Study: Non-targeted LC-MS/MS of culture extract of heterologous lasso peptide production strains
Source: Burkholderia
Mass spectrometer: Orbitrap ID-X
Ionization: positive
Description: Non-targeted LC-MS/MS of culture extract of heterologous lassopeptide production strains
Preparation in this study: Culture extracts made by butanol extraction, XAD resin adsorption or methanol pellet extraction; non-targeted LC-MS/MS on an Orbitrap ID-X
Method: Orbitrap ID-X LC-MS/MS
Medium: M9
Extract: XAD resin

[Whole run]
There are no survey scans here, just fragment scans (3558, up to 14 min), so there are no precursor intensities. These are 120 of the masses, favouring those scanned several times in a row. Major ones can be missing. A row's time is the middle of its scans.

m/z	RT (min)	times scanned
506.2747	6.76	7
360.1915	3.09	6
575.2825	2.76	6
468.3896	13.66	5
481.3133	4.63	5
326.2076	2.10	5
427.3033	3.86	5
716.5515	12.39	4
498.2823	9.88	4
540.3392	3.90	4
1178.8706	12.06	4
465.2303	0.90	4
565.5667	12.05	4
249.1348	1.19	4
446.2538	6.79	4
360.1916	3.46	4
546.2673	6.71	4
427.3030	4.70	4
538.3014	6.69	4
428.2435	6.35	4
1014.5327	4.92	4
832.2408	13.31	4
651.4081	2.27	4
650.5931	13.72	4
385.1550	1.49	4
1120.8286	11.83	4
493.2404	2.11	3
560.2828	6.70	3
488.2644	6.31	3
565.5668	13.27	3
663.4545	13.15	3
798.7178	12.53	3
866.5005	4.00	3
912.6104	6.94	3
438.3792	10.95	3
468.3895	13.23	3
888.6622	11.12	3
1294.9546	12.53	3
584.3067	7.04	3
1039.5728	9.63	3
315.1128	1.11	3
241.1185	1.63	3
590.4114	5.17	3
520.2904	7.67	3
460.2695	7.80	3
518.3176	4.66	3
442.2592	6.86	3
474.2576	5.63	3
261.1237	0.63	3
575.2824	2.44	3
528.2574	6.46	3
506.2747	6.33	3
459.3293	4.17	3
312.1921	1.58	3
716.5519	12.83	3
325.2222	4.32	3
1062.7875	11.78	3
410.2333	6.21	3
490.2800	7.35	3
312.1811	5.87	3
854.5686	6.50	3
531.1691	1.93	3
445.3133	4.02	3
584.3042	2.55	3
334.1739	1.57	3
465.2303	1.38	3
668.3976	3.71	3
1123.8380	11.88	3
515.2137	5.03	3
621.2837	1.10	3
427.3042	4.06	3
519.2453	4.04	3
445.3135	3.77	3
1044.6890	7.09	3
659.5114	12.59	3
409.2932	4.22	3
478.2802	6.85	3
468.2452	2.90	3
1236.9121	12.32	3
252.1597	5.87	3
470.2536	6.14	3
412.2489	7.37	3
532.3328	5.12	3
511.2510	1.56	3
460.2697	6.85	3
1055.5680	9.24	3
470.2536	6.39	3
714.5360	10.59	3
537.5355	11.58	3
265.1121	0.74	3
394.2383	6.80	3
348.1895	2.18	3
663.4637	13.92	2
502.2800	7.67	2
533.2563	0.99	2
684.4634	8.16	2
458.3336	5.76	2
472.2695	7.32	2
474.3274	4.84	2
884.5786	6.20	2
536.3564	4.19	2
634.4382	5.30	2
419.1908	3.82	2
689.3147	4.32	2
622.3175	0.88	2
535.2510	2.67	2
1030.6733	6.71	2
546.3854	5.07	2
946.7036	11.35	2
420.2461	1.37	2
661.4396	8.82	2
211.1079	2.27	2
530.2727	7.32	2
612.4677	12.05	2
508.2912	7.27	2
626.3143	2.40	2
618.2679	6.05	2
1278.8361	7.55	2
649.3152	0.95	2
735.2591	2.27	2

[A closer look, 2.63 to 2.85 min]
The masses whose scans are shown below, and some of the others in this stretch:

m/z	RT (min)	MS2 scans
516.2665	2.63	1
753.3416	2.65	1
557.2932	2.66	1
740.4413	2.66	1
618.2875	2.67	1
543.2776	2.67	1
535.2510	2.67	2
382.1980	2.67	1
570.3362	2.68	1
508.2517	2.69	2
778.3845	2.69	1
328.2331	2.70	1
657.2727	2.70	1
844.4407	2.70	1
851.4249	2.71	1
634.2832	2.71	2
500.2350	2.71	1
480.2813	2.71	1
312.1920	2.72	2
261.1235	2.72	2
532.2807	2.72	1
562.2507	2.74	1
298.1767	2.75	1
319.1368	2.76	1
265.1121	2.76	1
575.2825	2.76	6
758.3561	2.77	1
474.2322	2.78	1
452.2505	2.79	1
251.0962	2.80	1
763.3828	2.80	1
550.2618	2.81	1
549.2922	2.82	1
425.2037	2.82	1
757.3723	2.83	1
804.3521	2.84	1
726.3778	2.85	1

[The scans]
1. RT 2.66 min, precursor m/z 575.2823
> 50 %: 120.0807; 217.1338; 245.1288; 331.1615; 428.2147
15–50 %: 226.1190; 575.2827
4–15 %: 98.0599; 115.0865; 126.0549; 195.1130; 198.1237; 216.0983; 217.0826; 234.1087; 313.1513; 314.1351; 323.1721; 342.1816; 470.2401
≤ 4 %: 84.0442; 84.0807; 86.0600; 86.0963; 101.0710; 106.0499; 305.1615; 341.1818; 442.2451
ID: [M+H]+ of C27H38N6O8; probably NC(=O)CCC(NC(=O)C1CCCN1C(=O)C1CCCN1C(=O)C(N)Cc1ccccc1)C(=O)NC(CO)C(=O)O or a near isomer. Estimated probability 0.78. Class: Polypeptides.
Peaks:
  98.0599 C5H8NO+
  115.0865 C5H11N2O+
  120.0807 C8H10N+
  126.0549 C6H8NO2+
  195.1130 C10H15N2O2+
  198.1237 C9H16N3O2+
  216.0983 C8H14N3O4+
  217.1338 C13H17N2O+
  226.1190 C10H16N3O3+
  234.1087 C8H16N3O5+
  245.1288 C14H17N2O2+
  314.1351 C13H20N3O6+
  331.1615 C13H23N4O6+
  342.1816 C19H24N3O3+
  470.2401 C24H32N5O5+
  575.2827 C27H39N6O8+ precursor

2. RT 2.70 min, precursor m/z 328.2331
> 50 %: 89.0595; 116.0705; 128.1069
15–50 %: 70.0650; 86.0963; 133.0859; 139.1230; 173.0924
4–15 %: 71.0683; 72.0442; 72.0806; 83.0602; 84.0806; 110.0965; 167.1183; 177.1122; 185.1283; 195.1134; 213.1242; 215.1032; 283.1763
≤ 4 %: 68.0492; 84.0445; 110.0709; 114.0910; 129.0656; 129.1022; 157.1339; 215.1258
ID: Best ion formula, uncertain: C14H34NO7+. Estimated probability 0.88. Class: Organooxygen compounds. This scan alone may not settle the call.
Peaks:
  89.0595 C4H9O2+
  177.1122 C8H17O4+

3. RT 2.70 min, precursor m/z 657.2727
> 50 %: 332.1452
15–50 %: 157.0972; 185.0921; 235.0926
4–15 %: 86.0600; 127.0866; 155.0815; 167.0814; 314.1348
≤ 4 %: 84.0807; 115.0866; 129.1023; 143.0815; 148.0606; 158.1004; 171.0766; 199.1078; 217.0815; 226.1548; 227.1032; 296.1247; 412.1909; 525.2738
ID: The ion is C27H41N6O13+. Estimated probability 0.96. Class: Peptidomimetics.
Peaks:
  86.0600 C4H8NO+
  127.0866 C6H11N2O+
  155.0815 C7H11N2O2+
  157.0972 C7H13N2O2+
  167.0814 C8H11N2O2+
  185.0921 C8H13N2O3+
  314.1348 C13H20N3O6+
  332.1452 C13H22N3O7+

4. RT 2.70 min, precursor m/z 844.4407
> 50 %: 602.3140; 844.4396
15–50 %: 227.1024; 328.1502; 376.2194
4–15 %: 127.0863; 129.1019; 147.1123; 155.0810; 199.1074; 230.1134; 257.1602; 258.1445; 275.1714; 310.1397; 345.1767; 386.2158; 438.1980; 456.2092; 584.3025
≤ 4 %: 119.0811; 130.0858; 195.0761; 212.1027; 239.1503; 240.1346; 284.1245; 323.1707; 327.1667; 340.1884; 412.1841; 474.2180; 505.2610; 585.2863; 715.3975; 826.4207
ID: Best ion formula, uncertain: C36H62N9O14+. Estimated probability 0.68.
Peaks:
  119.0811 C4H11N2O2+
  127.0863 C6H11N2O+
  129.1019 C6H13N2O+
  130.0858 C6H12NO2+
  147.1123 C6H15N2O2+
  155.0810 C7H11N2O2+
  195.0761 C9H11N2O3+
  199.1074 C9H15N2O3+
  212.1027 C9H14N3O3+
  227.1024 C10H15N2O4+
  230.1134 C9H16N3O4+
  239.1503 C11H19N4O2+
  240.1346 C11H18N3O3+
  257.1602 C11H21N4O3+
  258.1445 C11H20N3O4+
  275.1714 C11H23N4O4+
  310.1397 C14H20N3O5+
  328.1502 C14H22N3O6+
  340.1884 C17H22N7O+
  345.1767 C14H25N4O6+
  412.1841 C18H22N9O3+
  715.3975 C31H55N8O11+
  844.4396 C36H62N9O14+ precursor

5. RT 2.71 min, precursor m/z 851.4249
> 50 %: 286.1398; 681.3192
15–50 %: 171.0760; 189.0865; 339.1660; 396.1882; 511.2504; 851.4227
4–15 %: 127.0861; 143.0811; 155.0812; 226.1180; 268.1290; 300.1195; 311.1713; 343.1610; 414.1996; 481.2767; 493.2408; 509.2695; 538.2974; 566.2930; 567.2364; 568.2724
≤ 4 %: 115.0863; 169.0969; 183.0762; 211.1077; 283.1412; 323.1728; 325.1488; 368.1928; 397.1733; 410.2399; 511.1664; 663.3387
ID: Small ions: 171.0760 C7H11N2O3+, 155.0812 C7H11N2O2+, 143.0811 C6H11N2O2+, 127.0861 C6H11N2O+.

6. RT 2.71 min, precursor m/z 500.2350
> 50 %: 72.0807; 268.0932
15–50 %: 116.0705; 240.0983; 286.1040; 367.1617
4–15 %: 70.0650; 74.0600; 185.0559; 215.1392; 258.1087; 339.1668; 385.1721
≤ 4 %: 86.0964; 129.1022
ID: Best ion formula, uncertain: C21H34N5O9+. Estimated probability 0.69.
Peaks:
  70.0650 C4H8N+
  72.0807 C4H10N+
  74.0600 C3H8NO+
  116.0705 C5H10NO2+
  185.0559 C7H9N2O4+
  215.1392 C10H19N2O3+
  240.0983 C10H14N3O4+
  258.1087 C10H16N3O5+
  268.0932 C11H14N3O5+
  286.1040 C11H16N3O6+
  339.1668 C15H23N4O5+
  367.1617 C16H23N4O6+
  385.1721 C16H25N4O7+

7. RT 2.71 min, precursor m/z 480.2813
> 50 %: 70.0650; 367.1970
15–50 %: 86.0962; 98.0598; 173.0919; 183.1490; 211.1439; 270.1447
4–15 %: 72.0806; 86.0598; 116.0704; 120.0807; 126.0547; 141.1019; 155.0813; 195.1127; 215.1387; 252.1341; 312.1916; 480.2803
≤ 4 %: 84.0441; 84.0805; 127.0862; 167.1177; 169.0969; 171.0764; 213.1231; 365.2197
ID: Small ions: 173.0919 C7H13N2O3+, 155.0813 C7H11N2O2+, 141.1019 C7H13N2O+, 126.0547 C6H8NO2+, 116.0704 C5H10NO2+, 98.0598 C5H8NO+, 86.0962 C5H12N+, 86.0598 C4H8NO+, 72.0806 C4H10N+, 70.0650 C4H8N+. Commonly read as 86.0962 (leucine or isoleucine immonium), 70.0650 (proline immonium), though other structures fit.

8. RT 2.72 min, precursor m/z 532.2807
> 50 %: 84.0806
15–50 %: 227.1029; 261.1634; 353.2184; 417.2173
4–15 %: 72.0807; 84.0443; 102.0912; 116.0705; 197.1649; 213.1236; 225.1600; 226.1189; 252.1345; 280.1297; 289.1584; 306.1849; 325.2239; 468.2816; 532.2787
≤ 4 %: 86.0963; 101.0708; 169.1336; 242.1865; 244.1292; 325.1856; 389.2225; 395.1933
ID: Ranked ion formulas (unconfirmed): C31H38N3O5+, score 0.30. Small ions: 116.0705 C5H10NO2+, 102.0912 C5H12NO+, 84.0806 C5H10N+, 84.0443 C4H6NO+, 72.0807 C4H10N+. Commonly read as 84.0806 (lysine or pipecolate immonium), though other structures fit.

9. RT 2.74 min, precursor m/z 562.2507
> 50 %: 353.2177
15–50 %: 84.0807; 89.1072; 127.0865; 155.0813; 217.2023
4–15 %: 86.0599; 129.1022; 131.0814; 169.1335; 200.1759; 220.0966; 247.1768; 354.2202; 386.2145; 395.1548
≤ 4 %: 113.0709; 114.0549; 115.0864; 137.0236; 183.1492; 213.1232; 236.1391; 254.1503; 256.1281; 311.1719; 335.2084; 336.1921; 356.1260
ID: Best ion formula, uncertain: C24H37N5NaO9+. Another ion of the same compound would help confirm this. Estimated probability 0.63.
Peaks:
  84.0807 C5H10N+
  86.0599 C4H8NO+
  89.1072 C4H13N2+
  127.0865 C6H11N2O+
  129.1022 C6H13N2O+
  131.0814 C5H11N2O2+
  155.0813 C7H11N2O2+
  169.1335 C9H17N2O+
  200.1759 C10H22N3O+
  217.2023 C10H25N4O+
  220.0966 C12H14NO3+
  247.1768 C10H23N4O3+
  386.2145 C17H33NNaO7+

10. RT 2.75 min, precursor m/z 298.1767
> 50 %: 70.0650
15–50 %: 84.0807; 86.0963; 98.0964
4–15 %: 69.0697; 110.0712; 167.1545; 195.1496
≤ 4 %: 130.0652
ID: Ion C14H24N3O4+, likely [M+H]+ of C14H23N3O4; structure open. Estimated probability 0.77.
Peaks:
  69.0697 C5H9+
  70.0650 C4H8N+
  84.0807 C5H10N+
  86.0963 C5H12N+
  98.0964 C6H12N+
  110.0712 C5H8N3+
  167.1545 C10H19N2+
  195.1496 C11H19N2O+

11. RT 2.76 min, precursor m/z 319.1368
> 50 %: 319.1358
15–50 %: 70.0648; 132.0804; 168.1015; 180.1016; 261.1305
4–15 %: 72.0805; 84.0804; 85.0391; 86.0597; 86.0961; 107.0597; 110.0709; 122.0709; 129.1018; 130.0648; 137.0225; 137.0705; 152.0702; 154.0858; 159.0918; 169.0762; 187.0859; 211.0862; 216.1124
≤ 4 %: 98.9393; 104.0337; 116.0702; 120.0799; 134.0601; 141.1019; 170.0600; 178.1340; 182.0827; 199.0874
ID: Small ions: 159.0918 C10H11N2+, 154.0858 C8H12NO2+, 152.0702 C8H10NO2+, 141.1019 C7H13N2O+, 137.0705 C7H9N2O+, 132.0804 C9H10N+, 130.0648 C9H8N+, 129.1018 C6H13N2O+, 122.0709 C6H8N3+, 116.0702 C5H10NO2+, 110.0709 C5H8N3+, 104.0337 C3H6NO3+, 86.0961 C5H12N+, 86.0597 C4H8NO+, 85.0391 C3H5N2O+, 84.0804 C5H10N+, 72.0805 C4H10N+, 70.0648 C4H8N+. Commonly read as 159.0918 (tryptophan immonium), 110.0709 (histidine immonium), 86.0961 (leucine or isoleucine immonium), though other structures fit.

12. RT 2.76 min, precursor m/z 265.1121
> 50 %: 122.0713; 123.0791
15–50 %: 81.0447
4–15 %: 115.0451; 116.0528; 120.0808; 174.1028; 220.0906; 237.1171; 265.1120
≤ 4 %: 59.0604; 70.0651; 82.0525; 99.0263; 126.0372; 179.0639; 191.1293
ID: The ion is C12H17N4OS+. Estimated probability 1.00. Class: Diazines.
Peaks:
  81.0447 C4H5N2+
  116.0528 C5H10NS+
  120.0808 C8H10N+
  122.0713 C6H8N3+
  123.0791 C6H9N3+•
  174.1028 C10H12N3+
  220.0906 C11H14N3S+
  237.1171 C11H17N4S+
  265.1120 C12H17N4OS+ precursor

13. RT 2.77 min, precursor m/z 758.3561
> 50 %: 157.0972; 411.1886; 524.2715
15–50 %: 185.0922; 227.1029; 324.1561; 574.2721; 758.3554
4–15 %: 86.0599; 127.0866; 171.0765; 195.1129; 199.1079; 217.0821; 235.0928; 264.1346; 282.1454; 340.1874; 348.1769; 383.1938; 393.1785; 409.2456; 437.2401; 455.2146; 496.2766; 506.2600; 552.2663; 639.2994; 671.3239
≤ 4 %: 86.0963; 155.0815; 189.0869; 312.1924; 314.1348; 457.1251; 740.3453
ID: Best ion formula, uncertain: C32H52N7O14+. Estimated probability 0.68.
Peaks:
  86.0599 C4H8NO+
  127.0866 C6H11N2O+
  157.0972 C7H13N2O2+
  171.0765 C7H11N2O3+
  185.0922 C8H13N2O3+
  195.1129 C10H15N2O2+
  199.1079 C9H15N2O3+
  264.1346 C13H18N3O3+
  437.2401 C21H33N4O6+
  496.2766 C23H38N5O7+
  524.2715 C24H38N5O8+
  574.2721 C24H40N5O11+
  671.3239 C29H47N6O12+
  758.3554 C32H52N7O14+ precursor

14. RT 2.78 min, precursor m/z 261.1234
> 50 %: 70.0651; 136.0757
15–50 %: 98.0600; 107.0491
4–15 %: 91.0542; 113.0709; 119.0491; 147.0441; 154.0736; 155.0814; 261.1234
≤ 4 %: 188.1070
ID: Neutral formula C14H16N2O3 ([M+H]+); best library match cyclo(tyrosyl-prolyl), SMILES O=C1C(Cc2ccc(O)cc2)N=C(O)C2CCCN12. (Organic acids and derivatives > Carboxylic acids and derivatives).
Peaks:
  70.0651 C4H8N+ pyrrolinium (proline/pyrrolidine immonium)
  98.0600 C5H8NO+
  107.0491 C7H7O+ hydroxybenzyl
  113.0709 C5H9N2O+
  119.0491 C8H7O+
  136.0757 C8H10NO+ tyrosine immonium
  147.0441 C9H7O2+
  155.0814 C7H11N2O2+
  188.1070 C12H14NO+
  261.1234 C14H17N2O3+ precursor

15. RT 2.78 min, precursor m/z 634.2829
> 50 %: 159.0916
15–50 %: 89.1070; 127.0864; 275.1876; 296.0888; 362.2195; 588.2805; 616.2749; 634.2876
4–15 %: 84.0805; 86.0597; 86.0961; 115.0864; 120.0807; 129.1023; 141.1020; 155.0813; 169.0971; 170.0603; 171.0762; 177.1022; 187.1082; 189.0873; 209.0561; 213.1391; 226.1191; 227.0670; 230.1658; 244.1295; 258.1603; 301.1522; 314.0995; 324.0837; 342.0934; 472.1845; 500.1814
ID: Ion C28H40N7O10+, likely [M+H]+ of C28H39N7O10; structure open. Estimated probability 0.78.
Peaks:
  84.0805 C5H10N+
  86.0597 C4H8NO+
  86.0961 C5H12N+
  89.1070 C4H13N2+
  115.0864 C5H11N2O+
  120.0807 C8H10N+
  127.0864 C6H11N2O+
  129.1023 C6H13N2O+
  141.1020 C7H13N2O+
  155.0813 C7H11N2O2+
  159.0916 C10H11N2+
  169.0971 C8H13N2O2+
  170.0603 C11H8NO+
  171.0762 C7H11N2O3+
  177.1022 C10H13N2O+
  187.1082 C8H15N2O3+
  213.1391 C14H17N2+
  226.1191 C10H16N3O3+
  230.1658 C14H20N3+
  258.1603 C15H20N3O+
  275.1876 C17H25NO2+•
  296.0888 C13H10N7O2+
  314.0995 C13H12N7O3+
  324.0837 C14H10N7O3+
  634.2876 C28H40N7O10+ precursor

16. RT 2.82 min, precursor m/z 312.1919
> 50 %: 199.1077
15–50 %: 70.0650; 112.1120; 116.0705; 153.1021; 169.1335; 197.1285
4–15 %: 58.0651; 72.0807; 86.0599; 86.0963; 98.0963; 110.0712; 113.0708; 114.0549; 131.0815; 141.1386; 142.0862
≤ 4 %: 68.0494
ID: Ion C15H26N3O4+, likely [M+H]+ of C15H25N3O4; structure open. Estimated probability 0.85. Class: Carboxylic acids and derivatives.
Peaks:
  58.0651 C3H8N+
  70.0650 C4H8N+
  72.0807 C4H10N+
  86.0599 C4H8NO+
  86.0963 C5H12N+
  98.0963 C6H12N+
  110.0712 C5H8N3+
  112.1120 C7H14N+
  113.0708 C5H9N2O+
  114.0549 C5H8NO2+
  116.0705 C5H10NO2+
  131.0815 C5H11N2O2+
  141.1386 C8H17N2+
  142.0862 C7H12NO2+
  153.1021 C8H13N2O+
  169.1335 C9H17N2O+
  197.1285 C10H17N2O2+
  199.1077 C9H15N2O3+
Possible structures for C15H25N3O4 [M+H]+ (probability):
  14% CC(C)CC1NC(C)N(CC(=O)N2CCCC2C(=O)O)C1=O (in silico)
  3% CC=C(NC(=O)C(N)CC(C)C)C(=O)N1CCCC1C(=O)O (in silico)
  83% none of these

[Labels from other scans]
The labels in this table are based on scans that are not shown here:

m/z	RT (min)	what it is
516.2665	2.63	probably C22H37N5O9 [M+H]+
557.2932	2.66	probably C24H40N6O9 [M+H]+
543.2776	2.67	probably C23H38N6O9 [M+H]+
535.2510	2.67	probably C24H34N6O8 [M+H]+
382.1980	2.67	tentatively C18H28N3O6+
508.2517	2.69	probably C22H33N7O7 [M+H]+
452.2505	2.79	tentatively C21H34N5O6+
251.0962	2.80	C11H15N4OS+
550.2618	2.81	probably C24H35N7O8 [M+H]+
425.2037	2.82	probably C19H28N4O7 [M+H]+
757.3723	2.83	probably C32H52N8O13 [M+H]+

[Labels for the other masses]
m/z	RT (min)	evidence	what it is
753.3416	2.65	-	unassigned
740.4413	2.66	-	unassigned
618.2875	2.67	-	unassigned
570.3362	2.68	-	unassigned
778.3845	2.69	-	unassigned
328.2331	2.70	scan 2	tentatively C14H34NO7+
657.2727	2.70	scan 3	C27H41N6O13+
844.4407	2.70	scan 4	tentatively C36H62N9O14+
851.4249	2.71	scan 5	unassigned
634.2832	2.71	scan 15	probably C28H39N7O10 [M+H]+
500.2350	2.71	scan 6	tentatively C21H34N5O9+
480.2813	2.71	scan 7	unassigned
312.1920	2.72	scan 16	probably C15H25N3O4 [M+H]+
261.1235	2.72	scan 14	putatively cyclo(tyrosyl-prolyl), C14H16N2O3 [M+H]+
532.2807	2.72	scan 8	unassigned
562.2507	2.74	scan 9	tentatively C24H37N5NaO9+
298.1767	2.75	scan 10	probably C14H23N3O4 [M+H]+
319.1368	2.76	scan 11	unassigned
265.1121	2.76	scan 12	C12H17N4OS+
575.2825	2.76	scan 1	likely NC(=O)CCC(NC(=O)C1CCCN1C(=O)C1CCCN1C(=O)C(N)Cc1ccccc1)C(=O)NC(CO)C(=O)O or an isomer, C27H38N6O8 [M+H]+
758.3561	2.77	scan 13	tentatively C32H52N7O14+
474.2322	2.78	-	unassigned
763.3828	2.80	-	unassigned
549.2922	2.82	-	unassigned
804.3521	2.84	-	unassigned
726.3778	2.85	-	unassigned